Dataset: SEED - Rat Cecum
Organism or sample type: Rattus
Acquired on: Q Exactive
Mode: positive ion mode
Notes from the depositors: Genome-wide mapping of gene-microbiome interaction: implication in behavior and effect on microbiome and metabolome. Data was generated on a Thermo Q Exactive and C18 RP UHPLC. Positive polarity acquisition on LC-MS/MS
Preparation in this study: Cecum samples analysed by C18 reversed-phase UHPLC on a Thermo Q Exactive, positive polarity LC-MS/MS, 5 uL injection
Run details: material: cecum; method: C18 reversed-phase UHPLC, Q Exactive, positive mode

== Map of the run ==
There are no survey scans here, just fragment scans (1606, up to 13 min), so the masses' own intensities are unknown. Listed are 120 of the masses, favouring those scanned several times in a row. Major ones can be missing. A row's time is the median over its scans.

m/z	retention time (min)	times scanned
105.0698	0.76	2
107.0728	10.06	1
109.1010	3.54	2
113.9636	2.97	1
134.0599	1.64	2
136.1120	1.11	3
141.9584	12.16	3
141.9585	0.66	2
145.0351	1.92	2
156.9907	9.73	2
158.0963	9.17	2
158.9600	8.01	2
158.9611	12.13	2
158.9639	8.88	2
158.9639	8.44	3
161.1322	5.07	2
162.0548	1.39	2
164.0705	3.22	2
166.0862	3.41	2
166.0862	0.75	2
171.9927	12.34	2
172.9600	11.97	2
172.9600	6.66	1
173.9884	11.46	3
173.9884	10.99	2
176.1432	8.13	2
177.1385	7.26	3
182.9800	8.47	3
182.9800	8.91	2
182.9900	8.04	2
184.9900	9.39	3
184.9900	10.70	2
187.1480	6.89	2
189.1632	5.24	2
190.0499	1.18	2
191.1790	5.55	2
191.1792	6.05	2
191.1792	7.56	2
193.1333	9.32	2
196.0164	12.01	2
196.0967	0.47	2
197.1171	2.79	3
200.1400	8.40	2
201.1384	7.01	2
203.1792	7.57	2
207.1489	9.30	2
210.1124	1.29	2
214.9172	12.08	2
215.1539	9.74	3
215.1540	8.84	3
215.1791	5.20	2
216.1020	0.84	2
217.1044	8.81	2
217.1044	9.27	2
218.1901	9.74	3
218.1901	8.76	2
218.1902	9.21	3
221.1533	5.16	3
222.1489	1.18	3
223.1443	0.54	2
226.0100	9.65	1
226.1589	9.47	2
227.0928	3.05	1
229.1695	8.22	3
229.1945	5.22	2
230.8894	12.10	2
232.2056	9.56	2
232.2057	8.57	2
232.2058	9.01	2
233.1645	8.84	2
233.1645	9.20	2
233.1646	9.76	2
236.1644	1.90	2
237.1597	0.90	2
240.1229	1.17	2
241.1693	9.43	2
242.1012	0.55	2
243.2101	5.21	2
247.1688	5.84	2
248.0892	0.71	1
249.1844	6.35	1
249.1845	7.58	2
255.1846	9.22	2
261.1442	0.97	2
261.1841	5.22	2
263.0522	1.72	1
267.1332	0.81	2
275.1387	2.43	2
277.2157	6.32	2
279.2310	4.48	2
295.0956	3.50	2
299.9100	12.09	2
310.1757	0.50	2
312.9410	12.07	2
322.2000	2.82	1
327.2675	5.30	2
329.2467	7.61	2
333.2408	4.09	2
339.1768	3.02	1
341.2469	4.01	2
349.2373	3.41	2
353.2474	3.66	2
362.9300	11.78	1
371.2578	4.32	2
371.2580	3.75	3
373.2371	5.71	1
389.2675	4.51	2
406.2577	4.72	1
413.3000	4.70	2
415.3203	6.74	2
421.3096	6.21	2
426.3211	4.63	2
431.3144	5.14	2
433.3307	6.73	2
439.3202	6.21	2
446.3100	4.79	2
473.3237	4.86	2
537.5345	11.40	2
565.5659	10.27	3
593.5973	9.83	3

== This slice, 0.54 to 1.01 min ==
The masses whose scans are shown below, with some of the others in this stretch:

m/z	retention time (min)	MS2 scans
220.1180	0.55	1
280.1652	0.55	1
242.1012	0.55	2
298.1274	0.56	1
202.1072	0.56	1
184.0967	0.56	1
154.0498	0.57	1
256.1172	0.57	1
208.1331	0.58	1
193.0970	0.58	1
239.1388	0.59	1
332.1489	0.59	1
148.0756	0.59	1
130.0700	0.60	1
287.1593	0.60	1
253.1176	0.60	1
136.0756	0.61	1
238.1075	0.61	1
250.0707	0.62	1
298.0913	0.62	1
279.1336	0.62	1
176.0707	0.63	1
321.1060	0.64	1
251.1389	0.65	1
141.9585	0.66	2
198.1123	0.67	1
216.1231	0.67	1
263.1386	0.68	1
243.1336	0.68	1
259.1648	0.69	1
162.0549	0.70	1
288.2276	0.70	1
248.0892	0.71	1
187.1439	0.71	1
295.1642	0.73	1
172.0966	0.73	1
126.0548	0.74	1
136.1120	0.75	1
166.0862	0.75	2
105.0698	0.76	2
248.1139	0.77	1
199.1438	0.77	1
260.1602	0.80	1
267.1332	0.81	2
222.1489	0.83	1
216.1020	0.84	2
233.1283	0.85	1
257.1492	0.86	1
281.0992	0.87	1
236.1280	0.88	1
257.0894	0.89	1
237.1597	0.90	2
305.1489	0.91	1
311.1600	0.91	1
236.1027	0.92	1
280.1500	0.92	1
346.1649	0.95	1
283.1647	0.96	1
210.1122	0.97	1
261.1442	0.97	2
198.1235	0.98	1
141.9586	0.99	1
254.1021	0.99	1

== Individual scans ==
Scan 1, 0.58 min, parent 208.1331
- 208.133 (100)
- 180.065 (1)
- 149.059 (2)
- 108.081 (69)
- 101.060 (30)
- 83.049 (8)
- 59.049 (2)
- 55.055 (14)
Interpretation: The ion is C12H18NO2+.
Annotated peaks:
  208.133: precursor
  108.081: C7H10N+ (C5H8O2 lost)
  101.060: C5H9O2+ (C7H9N lost)
  83.049: C5H7O+ (C7H11NO lost)
  55.055: C4H7+ (C8H11NO2 lost)

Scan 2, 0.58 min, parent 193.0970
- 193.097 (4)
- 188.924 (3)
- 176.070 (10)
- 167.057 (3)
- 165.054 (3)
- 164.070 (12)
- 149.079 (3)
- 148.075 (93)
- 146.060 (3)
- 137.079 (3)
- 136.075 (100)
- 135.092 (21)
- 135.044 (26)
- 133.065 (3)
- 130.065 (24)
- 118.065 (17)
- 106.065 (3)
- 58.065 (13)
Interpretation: The ion is C10H13N2O2+.
Ranked candidates for C10H12N2O2 [M+H]+:
  44% N-[2-(3-aminopropanoyl)phenyl]formamide, NCCC(=O)c1ccccc1NC=O
  22% N-(2-acetylphenyl)-2-aminoacetamide, CC(=O)c1ccccc1NC(=O)CN
  34% other
Annotated peaks:
  193.097: precursor
  176.070: C10H10NO2+ (NH3 lost)
  164.070: C9H10NO2+ (CH3N lost)
  148.075: C9H10NO+ (CH3NO lost)
  136.075: C8H10NO+ (C2H3NO lost)
  135.092: C8H11N2+ (C2H2O2 lost)
  135.044: C8H7O2+ (C2H6N2 lost)
  130.065: C9H8N+ (CH5NO2 lost)
  118.065: C8H8N+ (C2H5NO2 lost)
  58.065: C3H8N+ (C7H5NO2 lost)

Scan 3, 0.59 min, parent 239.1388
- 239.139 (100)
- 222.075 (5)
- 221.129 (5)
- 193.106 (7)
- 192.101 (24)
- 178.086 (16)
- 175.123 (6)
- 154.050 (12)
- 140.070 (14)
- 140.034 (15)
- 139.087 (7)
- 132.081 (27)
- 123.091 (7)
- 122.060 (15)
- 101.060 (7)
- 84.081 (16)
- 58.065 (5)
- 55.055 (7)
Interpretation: The ion is C12H19N2O3+.
Annotated peaks:
  239.139: precursor
  221.129: C12H17N2O2+ (H2O lost)
  178.086: C10H12NO2+ (C2H7NO lost)
  175.123: C11H15N2+ (CH2O2 + H2O lost)
  154.050: C7H8NO3+ (C5H11N lost)
  140.070: C7H10NO2+ (C5H9NO lost)
  140.034: C6H6NO3+ (C6H13N lost)
  139.087: C7H11N2O+ (C5H8O2 lost)
  132.081: C9H10N+ (C3H9NO3 lost)
  123.091: C7H11N2+ (C5H8O3 lost)
  122.060: C7H8NO+ (C5H11NO2 lost)
  101.060: C5H9O2+ (C7H10N2O lost)
  84.081: C5H10N+ (C7H9NO3 lost)
  58.065: C3H8N+ (C9H11NO3 lost)
  55.055: C4H7+ (C8H12N2O3 lost)

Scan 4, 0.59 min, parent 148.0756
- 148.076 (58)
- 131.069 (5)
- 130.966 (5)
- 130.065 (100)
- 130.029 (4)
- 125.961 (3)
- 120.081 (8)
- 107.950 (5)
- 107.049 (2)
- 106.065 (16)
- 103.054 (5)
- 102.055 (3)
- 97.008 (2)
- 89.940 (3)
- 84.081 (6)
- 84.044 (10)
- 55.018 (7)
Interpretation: The ion is C9H10NO+.
Annotated peaks:
  148.076: precursor
  130.065: C9H8N+ (H2O lost)
  120.081: C8H10N+ (CO lost)
  106.065: C7H8N+ (C2H2O lost)
  103.054: C8H7+ (CH3NO lost)
  84.044: C4H6NO+ (C5H4 lost)
  55.018: C3H3O+ (C6H7N lost)

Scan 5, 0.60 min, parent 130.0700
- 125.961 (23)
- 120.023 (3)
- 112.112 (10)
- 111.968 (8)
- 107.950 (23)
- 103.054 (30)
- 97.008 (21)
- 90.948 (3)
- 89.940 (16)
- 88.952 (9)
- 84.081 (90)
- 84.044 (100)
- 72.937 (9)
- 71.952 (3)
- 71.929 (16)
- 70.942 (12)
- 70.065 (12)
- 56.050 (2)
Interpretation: By mass alone: 84.081 C5H10N+, 70.065 C4H8N+.

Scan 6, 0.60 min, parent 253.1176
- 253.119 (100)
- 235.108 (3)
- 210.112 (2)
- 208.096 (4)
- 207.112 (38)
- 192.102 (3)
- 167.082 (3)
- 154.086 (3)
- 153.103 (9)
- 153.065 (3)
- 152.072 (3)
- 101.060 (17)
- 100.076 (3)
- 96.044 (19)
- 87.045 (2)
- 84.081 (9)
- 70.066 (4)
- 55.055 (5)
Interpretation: Ion formula probably C12H17N2O4+.
Annotated peaks:
  253.119: precursor
  235.108: C12H15N2O3+ (H2O lost)
  210.112: C11H16NO3+ (HNCO lost)
  208.096: C11H14NO3+ (CH3NO lost)
  207.112: C11H15N2O2+ (CH2O2 lost)
  192.102: C11H14NO2+ (CH3NO2 lost)
  167.082: C8H11N2O2+ (C4H6O2 lost)
  154.086: C8H12NO2+ (C4H5NO2 lost)
  153.103: C8H13N2O+ (C4H4O3 lost)
  153.065: C7H9N2O2+ (C5H8O2 lost)
  101.060: C5H9O2+ (C7H8N2O2 lost)
  100.076: C5H10NO+ (C7H7NO3 lost)
  96.044: C5H6NO+ (C7H11NO3 lost)
  87.045: C4H7O2+ (C8H10N2O2 lost)
  84.081: C5H10N+ (C7H7NO4 lost)
  70.066: C4H8N+ (C8H9NO4 lost)
  55.055: C4H7+ (C8H10N2O4 lost)

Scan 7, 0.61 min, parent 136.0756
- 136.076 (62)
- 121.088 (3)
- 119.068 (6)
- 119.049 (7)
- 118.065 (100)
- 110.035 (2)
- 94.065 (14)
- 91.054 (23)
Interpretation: The ion is C8H10NO+. Likely class: Organooxygen compounds. Possibly formed in the source.
Annotated peaks:
  136.076: precursor
  119.049: C8H7O+ (NH3 lost)
  118.065: C8H8N+ (H2O lost)
  94.065: C6H8N+ (C2H2O lost)
  91.054: C7H7+ (CH3NO lost)

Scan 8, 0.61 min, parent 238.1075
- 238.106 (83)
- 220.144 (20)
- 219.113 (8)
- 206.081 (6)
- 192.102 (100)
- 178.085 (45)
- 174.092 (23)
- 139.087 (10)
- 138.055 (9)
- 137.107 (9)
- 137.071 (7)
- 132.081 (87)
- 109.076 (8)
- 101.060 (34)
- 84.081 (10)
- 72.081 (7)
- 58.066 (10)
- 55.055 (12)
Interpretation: The ion is C12H16NO4+. Likely class: Carboxylic acids and derivatives.
Annotated peaks:
  238.106: precursor
  206.081: C11H12NO3+ (CH4O lost)
  192.102: C11H14NO2+ (CH2O2 lost)
  178.085: C10H12NO2+ (C2H4O2 lost)
  174.092: C11H12NO+ (CH2O2 + H2O lost)
  138.055: C7H8NO2+ (C5H8O2 lost)
  132.081: C9H10N+ (C3H6O4 lost)
  101.060: C5H9O2+ (C7H7NO2 lost)
  84.081: C5H10N+ (C7H6O4 lost)
  72.081: C4H10N+ (C8H6O4 lost)
  58.066: C3H8N+ (C9H8O4 lost)
  55.055: C4H7+ (C8H9NO4 lost)

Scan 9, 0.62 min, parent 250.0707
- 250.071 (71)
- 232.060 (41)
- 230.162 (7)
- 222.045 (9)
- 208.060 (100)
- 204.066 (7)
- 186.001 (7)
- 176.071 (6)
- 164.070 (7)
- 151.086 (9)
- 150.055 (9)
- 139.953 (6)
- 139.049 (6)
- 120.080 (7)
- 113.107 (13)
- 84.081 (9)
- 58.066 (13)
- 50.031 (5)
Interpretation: The ion is C12H12NO5+.
Ranked candidates for C12H11NO5 [M+H]+:
  7% N-(7-hydroxy-6-methoxy-2-oxochromen-3-yl)acetamide, COc1cc2cc(NC(C)=O)c(=O)oc2cc1O
  7% N-(7-hydroxy-8-methoxy-2-oxochromen-3-yl)acetamide, COc1c(O)ccc2cc(NC(C)=O)c(=O)oc12
  86% other
Annotated peaks:
  250.071: precursor
  232.060: C12H10NO4+ (H2O lost)
  208.060: C10H10NO4+ (C2H2O lost)
  204.066: C11H10NO3+ (CH2O2 lost)
  176.071: C10H10NO2+ (C2H2O3 lost)
  164.070: C9H10NO2+ (C3H2O3 lost)
  150.055: C8H8NO2+ (C4H4O3 lost)
  120.080: C8H10N+ (C4H2O5 lost)

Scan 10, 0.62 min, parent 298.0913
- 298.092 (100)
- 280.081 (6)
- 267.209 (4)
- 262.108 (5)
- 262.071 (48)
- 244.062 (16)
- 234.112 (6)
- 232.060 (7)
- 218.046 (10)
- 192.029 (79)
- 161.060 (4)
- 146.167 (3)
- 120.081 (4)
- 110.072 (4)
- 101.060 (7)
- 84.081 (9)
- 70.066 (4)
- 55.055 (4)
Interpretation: Likely formula C13H15NO7 ([M+H]+, ion C13H16NO7+).
Annotated peaks:
  298.092: precursor
  280.081: C13H14NO6+ (H2O lost)
  262.071: C13H12NO5+ (2 H2O lost)
  232.060: C12H10NO4+
  218.046: C11H8NO4+
  192.029: C9H6NO4+ (C4H10O3 lost)
  161.060: C10H9O2+ (C3H7NO5 lost)
  120.081: C8H10N+ (C5H6O7 lost)
  101.060: C5H9O2+ (C8H7NO5 lost)
  84.081: C5H10N+
  70.066: C4H8N+
  55.055: C4H7+

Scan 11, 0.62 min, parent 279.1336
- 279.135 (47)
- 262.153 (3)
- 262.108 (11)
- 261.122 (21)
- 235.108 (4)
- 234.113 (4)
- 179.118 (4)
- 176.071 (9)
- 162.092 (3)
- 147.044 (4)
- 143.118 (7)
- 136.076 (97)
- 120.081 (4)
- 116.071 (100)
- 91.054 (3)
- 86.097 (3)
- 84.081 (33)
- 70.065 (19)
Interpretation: C14H18N2O4, [M+H]+: tyrosyl-proline or an isomer (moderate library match). NC(Cc1ccc(O)cc1)C(=O)N1CCCC1C(=O)O.
Annotated peaks:
  279.135: precursor
  262.108: C14H16NO4+ (NH3 lost)
  234.113: C13H16NO3+ (CH3NO lost)
  176.071: C10H10NO2+ (C4H9NO2 lost)
  147.044: C9H7O2+ (C5H12N2O2 lost)
  136.076: C8H10NO+ (C6H9NO3 lost)
  120.081: C8H10N+ (C6H9NO4 lost)
  116.071: C5H10NO2+ (C9H9NO2 lost)
  91.054: C7H7+ (C7H12N2O4 lost)
  86.097: C5H12N+ (C9H7NO4 lost)
  84.081: C5H10N+ (C9H9NO4 lost)
  70.065: C4H8N+

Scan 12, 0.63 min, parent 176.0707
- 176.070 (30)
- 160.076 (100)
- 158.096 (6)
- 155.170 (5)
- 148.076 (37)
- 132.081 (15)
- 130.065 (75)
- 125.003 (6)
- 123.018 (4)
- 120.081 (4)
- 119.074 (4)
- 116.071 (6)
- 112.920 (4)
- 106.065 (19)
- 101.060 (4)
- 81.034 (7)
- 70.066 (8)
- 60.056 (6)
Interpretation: The ion is C10H10NO2+.
Ranked candidates for C10H9NO2 [M+H]+:
  6% Indole-3-acetic acid, O=C(O)Cc1c[nH]c2ccccc12
  4% 1H-indol-3-ylmethyl formate, O=COCc1c[nH]c2ccccc12
  90% other
Annotated peaks:
  176.070: precursor
  148.076: C9H10NO+ (CO lost)
  132.081: C9H10N+ (CO2 lost)
  130.065: C9H8N+ (CH2O2 lost)
  120.081: C8H10N+ (C2O2 lost)
  106.065: C7H8N+ (C3H2O2 lost)
  81.034: C5H5O+ (C5H5NO lost)

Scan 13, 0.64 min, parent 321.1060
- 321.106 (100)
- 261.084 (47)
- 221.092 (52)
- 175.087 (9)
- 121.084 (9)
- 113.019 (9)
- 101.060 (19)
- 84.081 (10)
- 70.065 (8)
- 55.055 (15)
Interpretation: Losses from the precursor: C2H4O2 to 261.084. By mass alone: 101.060 C5H9O2+, 84.081 C5H10N+, 70.065 C4H8N+, 55.055 C4H7+.

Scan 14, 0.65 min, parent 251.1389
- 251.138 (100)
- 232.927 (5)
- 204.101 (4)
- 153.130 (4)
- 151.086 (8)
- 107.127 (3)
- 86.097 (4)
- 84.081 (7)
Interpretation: Ion formula probably C13H19N2O3+.
Annotated peaks:
  251.138: precursor
  204.101: C12H14NO2+ (CH5NO lost)
  151.086: C8H11N2O+ (C5H8O2 lost)
  86.097: C5H12N+ (C8H7NO3 lost)
  84.081: C5H10N+ (C8H9NO3 lost)

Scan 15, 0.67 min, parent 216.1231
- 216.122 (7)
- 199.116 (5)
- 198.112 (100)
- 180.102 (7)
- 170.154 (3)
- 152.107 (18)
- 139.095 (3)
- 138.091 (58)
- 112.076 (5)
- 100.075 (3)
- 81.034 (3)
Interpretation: Likely formula C10H17NO4 ([M+H]+, ion C10H18NO4+).
Ranked candidates for C10H17NO4 [M+H]+:
  19% 2-(cyclopentylamino)pentanedioic acid, O=C(O)CCC(NC1CCCC1)C(=O)O
  81% other
Annotated peaks:
  216.122: precursor
  198.112: C10H16NO3+ (H2O lost)
  180.102: C10H14NO2+ (2 H2O lost)
  152.107: C9H14NO+ (CH2O2 + H2O lost)
  138.091: C8H12NO+ (C2H6O3 lost)
  112.076: C6H10NO+ (C4H8O3 lost)

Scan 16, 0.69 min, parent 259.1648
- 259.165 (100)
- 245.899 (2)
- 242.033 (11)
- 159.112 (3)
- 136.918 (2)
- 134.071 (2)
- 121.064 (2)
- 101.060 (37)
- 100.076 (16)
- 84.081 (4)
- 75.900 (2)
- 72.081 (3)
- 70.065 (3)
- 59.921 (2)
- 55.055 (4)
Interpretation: Likely formula C12H22N2O4 ([M+H]+, ion C12H23N2O4+).
Annotated peaks:
  259.165: precursor
  159.112: C7H15N2O2+ (C5H8O2 lost)
  121.064: C8H9O+
  101.060: C5H9O2+ (C7H14N2O2 lost)
  100.076: C5H10NO+ (C7H13NO3 lost)
  84.081: C5H10N+ (C7H13NO4 lost)
  72.081: C4H10N+ (C8H13NO4 lost)
  70.065: C4H8N+ (C8H15NO4 lost)
  55.055: C4H7+

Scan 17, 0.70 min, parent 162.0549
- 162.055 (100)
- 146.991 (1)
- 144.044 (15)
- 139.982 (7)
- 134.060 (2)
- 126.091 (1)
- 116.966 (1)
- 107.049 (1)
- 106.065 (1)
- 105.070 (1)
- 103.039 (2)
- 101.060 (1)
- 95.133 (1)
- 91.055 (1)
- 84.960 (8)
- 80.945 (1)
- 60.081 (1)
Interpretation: The ion is C9H8NO2+.
Ranked candidates for C9H7NO2 [M+H]+:
  28% 2,8-Quinolinediol, O=c1ccc2cccc(O)c2[nH]1
  8% 2,4-Quinolinediol, Oc1cc(O)c2ccccc2n1
  6% quinoline-2,6-diol, Oc1ccc2nc(O)ccc2c1
  3% 7-hydroxy-1H-quinolin-2-one, O=c1ccc2ccc(O)cc2[nH]1
  55% other
Annotated peaks:
  162.055: precursor
  144.044: C9H6NO+ (H2O lost)
  134.060: C8H8NO+ (CO lost)
  107.049: C7H7O+ (C2HNO lost)
  106.065: C7H8N+ (C2O2 lost)
  91.055: C7H7+ (C2HNO2 lost)

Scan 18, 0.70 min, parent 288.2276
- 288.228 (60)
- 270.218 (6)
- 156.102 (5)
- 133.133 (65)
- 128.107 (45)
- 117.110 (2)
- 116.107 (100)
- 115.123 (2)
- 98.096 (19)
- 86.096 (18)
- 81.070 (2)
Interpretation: Likely formula C14H29N3O3 ([M+H]+, ion C14H30N3O3+). Likely class: Carboxylic acids and derivatives.
Annotated peaks:
  288.228: precursor
  270.218: C14H28N3O2+ (H2O lost)
  156.102: C8H14NO2+ (C6H16N2O lost)
  133.133: C6H17N2O+ (C8H13NO2 lost)
  128.107: C7H14NO+ (C7H16N2O2 lost)
  116.107: C6H14NO+ (C8H16N2O2 lost)
  98.096: C6H12N+ (C8H18N2O3 lost)
  86.096: C5H12N+

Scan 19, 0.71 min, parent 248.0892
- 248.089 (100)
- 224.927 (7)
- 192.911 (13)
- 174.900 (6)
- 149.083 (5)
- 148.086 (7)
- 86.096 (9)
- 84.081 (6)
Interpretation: Ion formula probably C11H15NNaO4+.
Ranked candidates for C11H15NO4 [M+Na]+:
  17% Etilevodopa, CCOC(=O)C(N)Cc1ccc(O)c(O)c1
  83% other
Annotated peaks:
  248.089: precursor
  149.083: C9H11NO+•
  86.096: C5H12N+ (C6H3NaO4 lost)
  84.081: C5H10N+ (C6H5NaO4 lost)

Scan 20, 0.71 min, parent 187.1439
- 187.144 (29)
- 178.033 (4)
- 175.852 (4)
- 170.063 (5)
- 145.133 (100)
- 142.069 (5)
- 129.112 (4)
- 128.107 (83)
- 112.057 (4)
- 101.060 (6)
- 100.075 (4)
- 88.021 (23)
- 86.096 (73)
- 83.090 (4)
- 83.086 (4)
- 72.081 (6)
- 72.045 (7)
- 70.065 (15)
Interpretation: N-(5-acetamidopentyl)acetamide, CC(=O)NCCCCCNC(C)=O; C9H18N2O2, [M+H]+. No standard was run. Likely class: Carboxylic acids and derivatives.
Ranked candidates for C9H18N2O2 [M+H]+:
  96% N-(5-acetamidopentyl)acetamide, CC(=O)NCCCCCNC(C)=O
  4% other
Annotated peaks:
  187.144: precursor
  145.133: C7H17N2O+ (C2H2O lost)
  128.107: C7H14NO+ (C2H5NO lost)
  101.060: C5H9O2+ (C4H10N2 lost)
  100.075: C5H10NO+ (C4H9NO lost)
  86.096: C5H12N+ (C4H7NO2 lost)
  83.086: C6H11+ (C3H8N2O2 lost)
  72.081: C4H10N+ (C5H9NO2 lost)
  72.045: C3H6NO+ (C6H13NO lost)
  70.065: C4H8N+ (C5H11NO2 lost)

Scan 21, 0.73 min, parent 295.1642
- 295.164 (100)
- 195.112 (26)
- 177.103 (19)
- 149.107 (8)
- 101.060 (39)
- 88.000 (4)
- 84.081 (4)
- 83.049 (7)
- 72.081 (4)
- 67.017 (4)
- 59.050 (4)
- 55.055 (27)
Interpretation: The ion is C15H23N2O4+.
Annotated peaks:
  295.164: precursor
  195.112: C10H15N2O2+ (C5H8O2 lost)
  177.103: C10H13N2O+ (C5H10O3 lost)
  149.107: C9H13N2+ (C6H10O4 lost)
  101.060: C5H9O2+ (C10H14N2O2 lost)
  84.081: C5H10N+
  83.049: C5H7O+
  72.081: C4H10N+
  67.017: C4H3O+
  59.050: C3H7O+
  55.055: C4H7+

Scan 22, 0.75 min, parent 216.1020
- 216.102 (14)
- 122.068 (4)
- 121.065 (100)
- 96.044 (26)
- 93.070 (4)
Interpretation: Likely formula C13H13NO2 ([M+H]+, ion C13H14NO2+).
Annotated peaks:
  216.102: precursor
  121.065: C8H9O+ (C5H5NO lost)
  96.044: C5H6NO+ (C8H8O lost)
  93.070: C7H9+ (C6H5NO2 lost)

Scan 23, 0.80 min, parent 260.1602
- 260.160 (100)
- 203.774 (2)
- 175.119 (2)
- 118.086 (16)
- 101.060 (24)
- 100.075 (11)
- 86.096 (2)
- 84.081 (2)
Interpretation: The ion is C11H22N3O4+.
Annotated peaks:
  260.160: precursor
  118.086: C5H12NO2+ (C6H10N2O2 lost)
  101.060: C5H9O2+ (C6H13N3O2 lost)
  100.075: C5H10NO+ (C6H12N2O3 lost)
  86.096: C5H12N+ (C6H10N2O4 lost)
  84.081: C5H10N+ (C6H12N2O4 lost)

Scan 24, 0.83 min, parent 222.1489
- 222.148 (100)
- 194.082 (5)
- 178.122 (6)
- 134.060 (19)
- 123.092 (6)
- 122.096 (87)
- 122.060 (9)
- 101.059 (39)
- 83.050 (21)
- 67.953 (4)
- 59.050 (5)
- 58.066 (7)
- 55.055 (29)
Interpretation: The ion is C13H20NO2+.
Ranked candidates for C13H20NO2 [M]+:
  14% Cc1cc(C)[n+](CCCCC(=O)O)c(C)c1 (in silico)
  86% other
Annotated peaks:
  222.148: precursor
  178.122: C11H16NO+ (C2H4O lost)
  134.060: C8H8NO+ (C5H12O lost)
  122.096: C8H12N+ (C5H8O2 lost)
  122.060: C7H8NO+ (C6H12O lost)
  101.059: C5H9O2+ (C8H11N lost)
  83.050: C5H7O+ (C8H13NO lost)
  59.050: C3H7O+ (C10H13NO lost)
  58.066: C3H8N+ (C10H12O2 lost)
  55.055: C4H7+ (C9H13NO2 lost)

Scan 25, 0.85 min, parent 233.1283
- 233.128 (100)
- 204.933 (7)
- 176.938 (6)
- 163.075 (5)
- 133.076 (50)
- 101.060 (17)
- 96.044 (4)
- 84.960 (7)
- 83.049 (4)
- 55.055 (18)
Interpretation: Comes out with scan 22, and the two masses fit one molecule, C13H13NO2, as [M+H]+ there and [M+NH4]+ here. That would make the ion C13H17N2O2+.
Ranked candidates for C13H16N2O2 [M+H]+:
  10% 5-(2-methylbenzimidazol-1-yl)pentanoic acid, Cc1nc2ccccc2n1CCCCC(=O)O
  90% other
Annotated peaks:
  233.128: precursor
  163.075: C10H11O2+ (C3H6N2 lost)
  133.076: C8H9N2+ (C5H8O2 lost)
  101.060: C5H9O2+ (C8H8N2 lost)
  96.044: C5H6NO+ (C8H11NO lost)
  83.049: C5H7O+ (C8H10N2O lost)
  55.055: C4H7+ (C9H10N2O2 lost)

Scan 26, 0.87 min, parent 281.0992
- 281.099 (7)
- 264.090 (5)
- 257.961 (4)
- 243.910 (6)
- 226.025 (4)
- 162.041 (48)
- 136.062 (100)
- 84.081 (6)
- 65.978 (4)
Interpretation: Formula candidates: C10H13N6O4+, score 0.54. Top candidate: [M+H]+ of C10H12N6O4. Assuming C10H13N6O4+: assigned ions: 162.041 C6H4N5O+, 136.062 C5H6N5+, 84.081 C5H10N+.

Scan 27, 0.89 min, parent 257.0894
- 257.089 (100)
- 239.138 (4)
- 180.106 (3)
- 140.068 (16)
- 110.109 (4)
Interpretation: Ion formula probably C12H14N2NaO3+.

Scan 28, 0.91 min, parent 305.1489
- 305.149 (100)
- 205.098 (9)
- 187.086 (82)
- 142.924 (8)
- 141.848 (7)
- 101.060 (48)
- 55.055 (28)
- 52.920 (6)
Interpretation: Ion formula probably C16H21N2O4+.
Annotated peaks:
  305.149: precursor
  187.086: C11H11N2O+ (C5H10O3 lost)
  101.060: C5H9O2+
  55.055: C4H7+

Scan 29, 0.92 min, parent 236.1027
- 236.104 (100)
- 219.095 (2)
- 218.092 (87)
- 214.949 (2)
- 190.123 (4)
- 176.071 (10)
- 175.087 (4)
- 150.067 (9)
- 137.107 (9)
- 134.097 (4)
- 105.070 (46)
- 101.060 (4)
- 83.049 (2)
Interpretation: Likely formula C11H13N3O3 ([M+H]+, ion C11H14N3O3+).
Annotated peaks:
  236.104: precursor
  218.092: C11H12N3O2+ (H2O lost)
  176.071: C10H10NO2+ (CH4N2O lost)
  175.087: C10H11N2O+ (CH3NO2 lost)
  150.067: C7H8N3O+ (C4H6O2 lost)
  137.107: C8H13N2+ (C3HNO3 lost)
  134.097: C9H12N+ (C2H2N2O3 lost)
  105.070: C8H9+ (C3H5N3O3 lost)
  101.060: C5H9O2+ (C6H5N3O lost)

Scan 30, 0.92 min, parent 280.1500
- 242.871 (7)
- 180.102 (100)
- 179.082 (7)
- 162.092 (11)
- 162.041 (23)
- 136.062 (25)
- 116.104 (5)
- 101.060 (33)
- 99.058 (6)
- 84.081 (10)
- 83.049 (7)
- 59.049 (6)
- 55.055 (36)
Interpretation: By mass alone: 162.041 C6H4N5O+, 136.062 C5H6N5+, 101.060 C5H9O2+, 84.081 C5H10N+, 83.049 C5H7O+, 59.049 C3H7O+, 55.055 C4H7+.

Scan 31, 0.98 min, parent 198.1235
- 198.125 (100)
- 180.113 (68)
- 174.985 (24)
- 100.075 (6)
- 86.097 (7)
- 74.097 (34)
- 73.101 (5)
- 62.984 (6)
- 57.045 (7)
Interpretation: The ion is C9H16N3O2+.
Ranked candidates for C9H15N3O2 [M+H]+:
  13% O=C(O)CCCNCCc1cnc[nH]1 (in silico)
  3% CC(CC(=O)O)NCCc1c[nH]cn1
  84% other
Annotated peaks:
  198.125: precursor
  180.113: C9H14N3O+ (H2O lost)
  100.075: C5H10NO+ (C4H6N2O lost)
  86.097: C5H12N+ (C4H4N2O2 lost)
  74.097: C4H12N+ (C5H4N2O2 lost)
  73.101: C5H13+ (C4H3N3O2 lost)
  57.045: C2H5N2+ (C7H11NO2 lost)

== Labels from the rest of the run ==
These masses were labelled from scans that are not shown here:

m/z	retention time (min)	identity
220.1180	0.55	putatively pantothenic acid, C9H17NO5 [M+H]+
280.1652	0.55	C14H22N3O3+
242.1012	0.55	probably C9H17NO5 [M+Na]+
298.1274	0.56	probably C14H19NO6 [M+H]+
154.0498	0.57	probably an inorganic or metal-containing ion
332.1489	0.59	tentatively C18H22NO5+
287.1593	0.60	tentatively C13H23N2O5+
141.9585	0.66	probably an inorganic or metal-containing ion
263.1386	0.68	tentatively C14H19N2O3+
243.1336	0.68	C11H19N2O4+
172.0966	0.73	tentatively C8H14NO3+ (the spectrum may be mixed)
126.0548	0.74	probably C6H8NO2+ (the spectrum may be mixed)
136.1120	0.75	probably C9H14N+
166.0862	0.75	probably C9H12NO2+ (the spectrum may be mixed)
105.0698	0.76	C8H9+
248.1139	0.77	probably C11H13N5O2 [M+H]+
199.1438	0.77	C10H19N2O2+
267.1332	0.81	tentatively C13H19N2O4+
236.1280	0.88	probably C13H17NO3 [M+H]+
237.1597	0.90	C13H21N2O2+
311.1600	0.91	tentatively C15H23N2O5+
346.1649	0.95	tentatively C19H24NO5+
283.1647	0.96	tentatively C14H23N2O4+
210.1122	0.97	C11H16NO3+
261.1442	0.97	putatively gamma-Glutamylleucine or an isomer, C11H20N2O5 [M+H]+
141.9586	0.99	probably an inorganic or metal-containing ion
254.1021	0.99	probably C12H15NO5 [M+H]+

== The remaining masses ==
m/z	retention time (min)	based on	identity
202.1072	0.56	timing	probably [M+H-H2O]+ of the molecule that gives 220.1180 (putatively pantothenic acid)
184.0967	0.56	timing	probably [M+H-2H2O]+ of the molecule that gives 220.1180 (putatively pantothenic acid)
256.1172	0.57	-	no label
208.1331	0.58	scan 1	C12H18NO2+
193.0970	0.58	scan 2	C10H13N2O2+
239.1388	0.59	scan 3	C12H19N2O3+
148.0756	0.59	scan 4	C9H10NO+
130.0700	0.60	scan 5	no label
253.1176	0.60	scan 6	tentatively C12H17N2O4+
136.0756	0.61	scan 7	C8H10NO+
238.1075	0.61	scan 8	C12H16NO4+
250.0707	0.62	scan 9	C12H12NO5+
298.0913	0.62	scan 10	probably C13H15NO7 [M+H]+
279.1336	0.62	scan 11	tentatively tyrosyl-proline or an isomer, C14H18N2O4 [M+H]+
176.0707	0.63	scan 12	C10H10NO2+
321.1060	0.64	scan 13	no label
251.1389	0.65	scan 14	tentatively C13H19N2O3+
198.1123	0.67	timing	probably [M+H-H2O]+ of the molecule that gives 216.1231 (C10H17NO4)
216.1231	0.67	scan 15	probably C10H17NO4 [M+H]+
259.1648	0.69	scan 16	probably C12H22N2O4 [M+H]+
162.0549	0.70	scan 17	C9H8NO2+
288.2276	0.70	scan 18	probably C14H29N3O3 [M+H]+
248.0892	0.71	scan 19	tentatively C11H15NNaO4+
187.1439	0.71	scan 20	N-(5-acetamidopentyl)acetamide, C9H18N2O2 [M+H]+
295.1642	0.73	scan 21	C15H23N2O4+
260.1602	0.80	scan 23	C11H22N3O4+
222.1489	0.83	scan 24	C13H20NO2+
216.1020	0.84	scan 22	probably C13H13NO2 [M+H]+
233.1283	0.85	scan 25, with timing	probably [M+NH4]+ of the molecule that gives 216.1020 (C13H13NO2)
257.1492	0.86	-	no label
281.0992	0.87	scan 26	no label
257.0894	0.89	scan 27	tentatively C12H14N2NaO3+
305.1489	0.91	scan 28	tentatively C16H21N2O4+
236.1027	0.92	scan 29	probably C11H13N3O3 [M+H]+
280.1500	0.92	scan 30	no label
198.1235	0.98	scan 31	C9H16N3O2+

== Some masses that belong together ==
- At 0.55 min, 3 masses probably come from one molecule, putatively pantothenic acid (C9H17NO5): 220.1180 [M+H]+, 202.1072 [M+H-H2O]+ and 184.0967 [M+H-2H2O]+.
- At 0.67 min, 2 masses probably come from one molecule, C10H17NO4: 216.1231 [M+H]+ and 198.1123 [M+H-H2O]+.
- At 0.84 min, 2 masses probably come from one molecule, C13H13NO2: 216.1020 [M+H]+ and 233.1283 [M+NH4]+.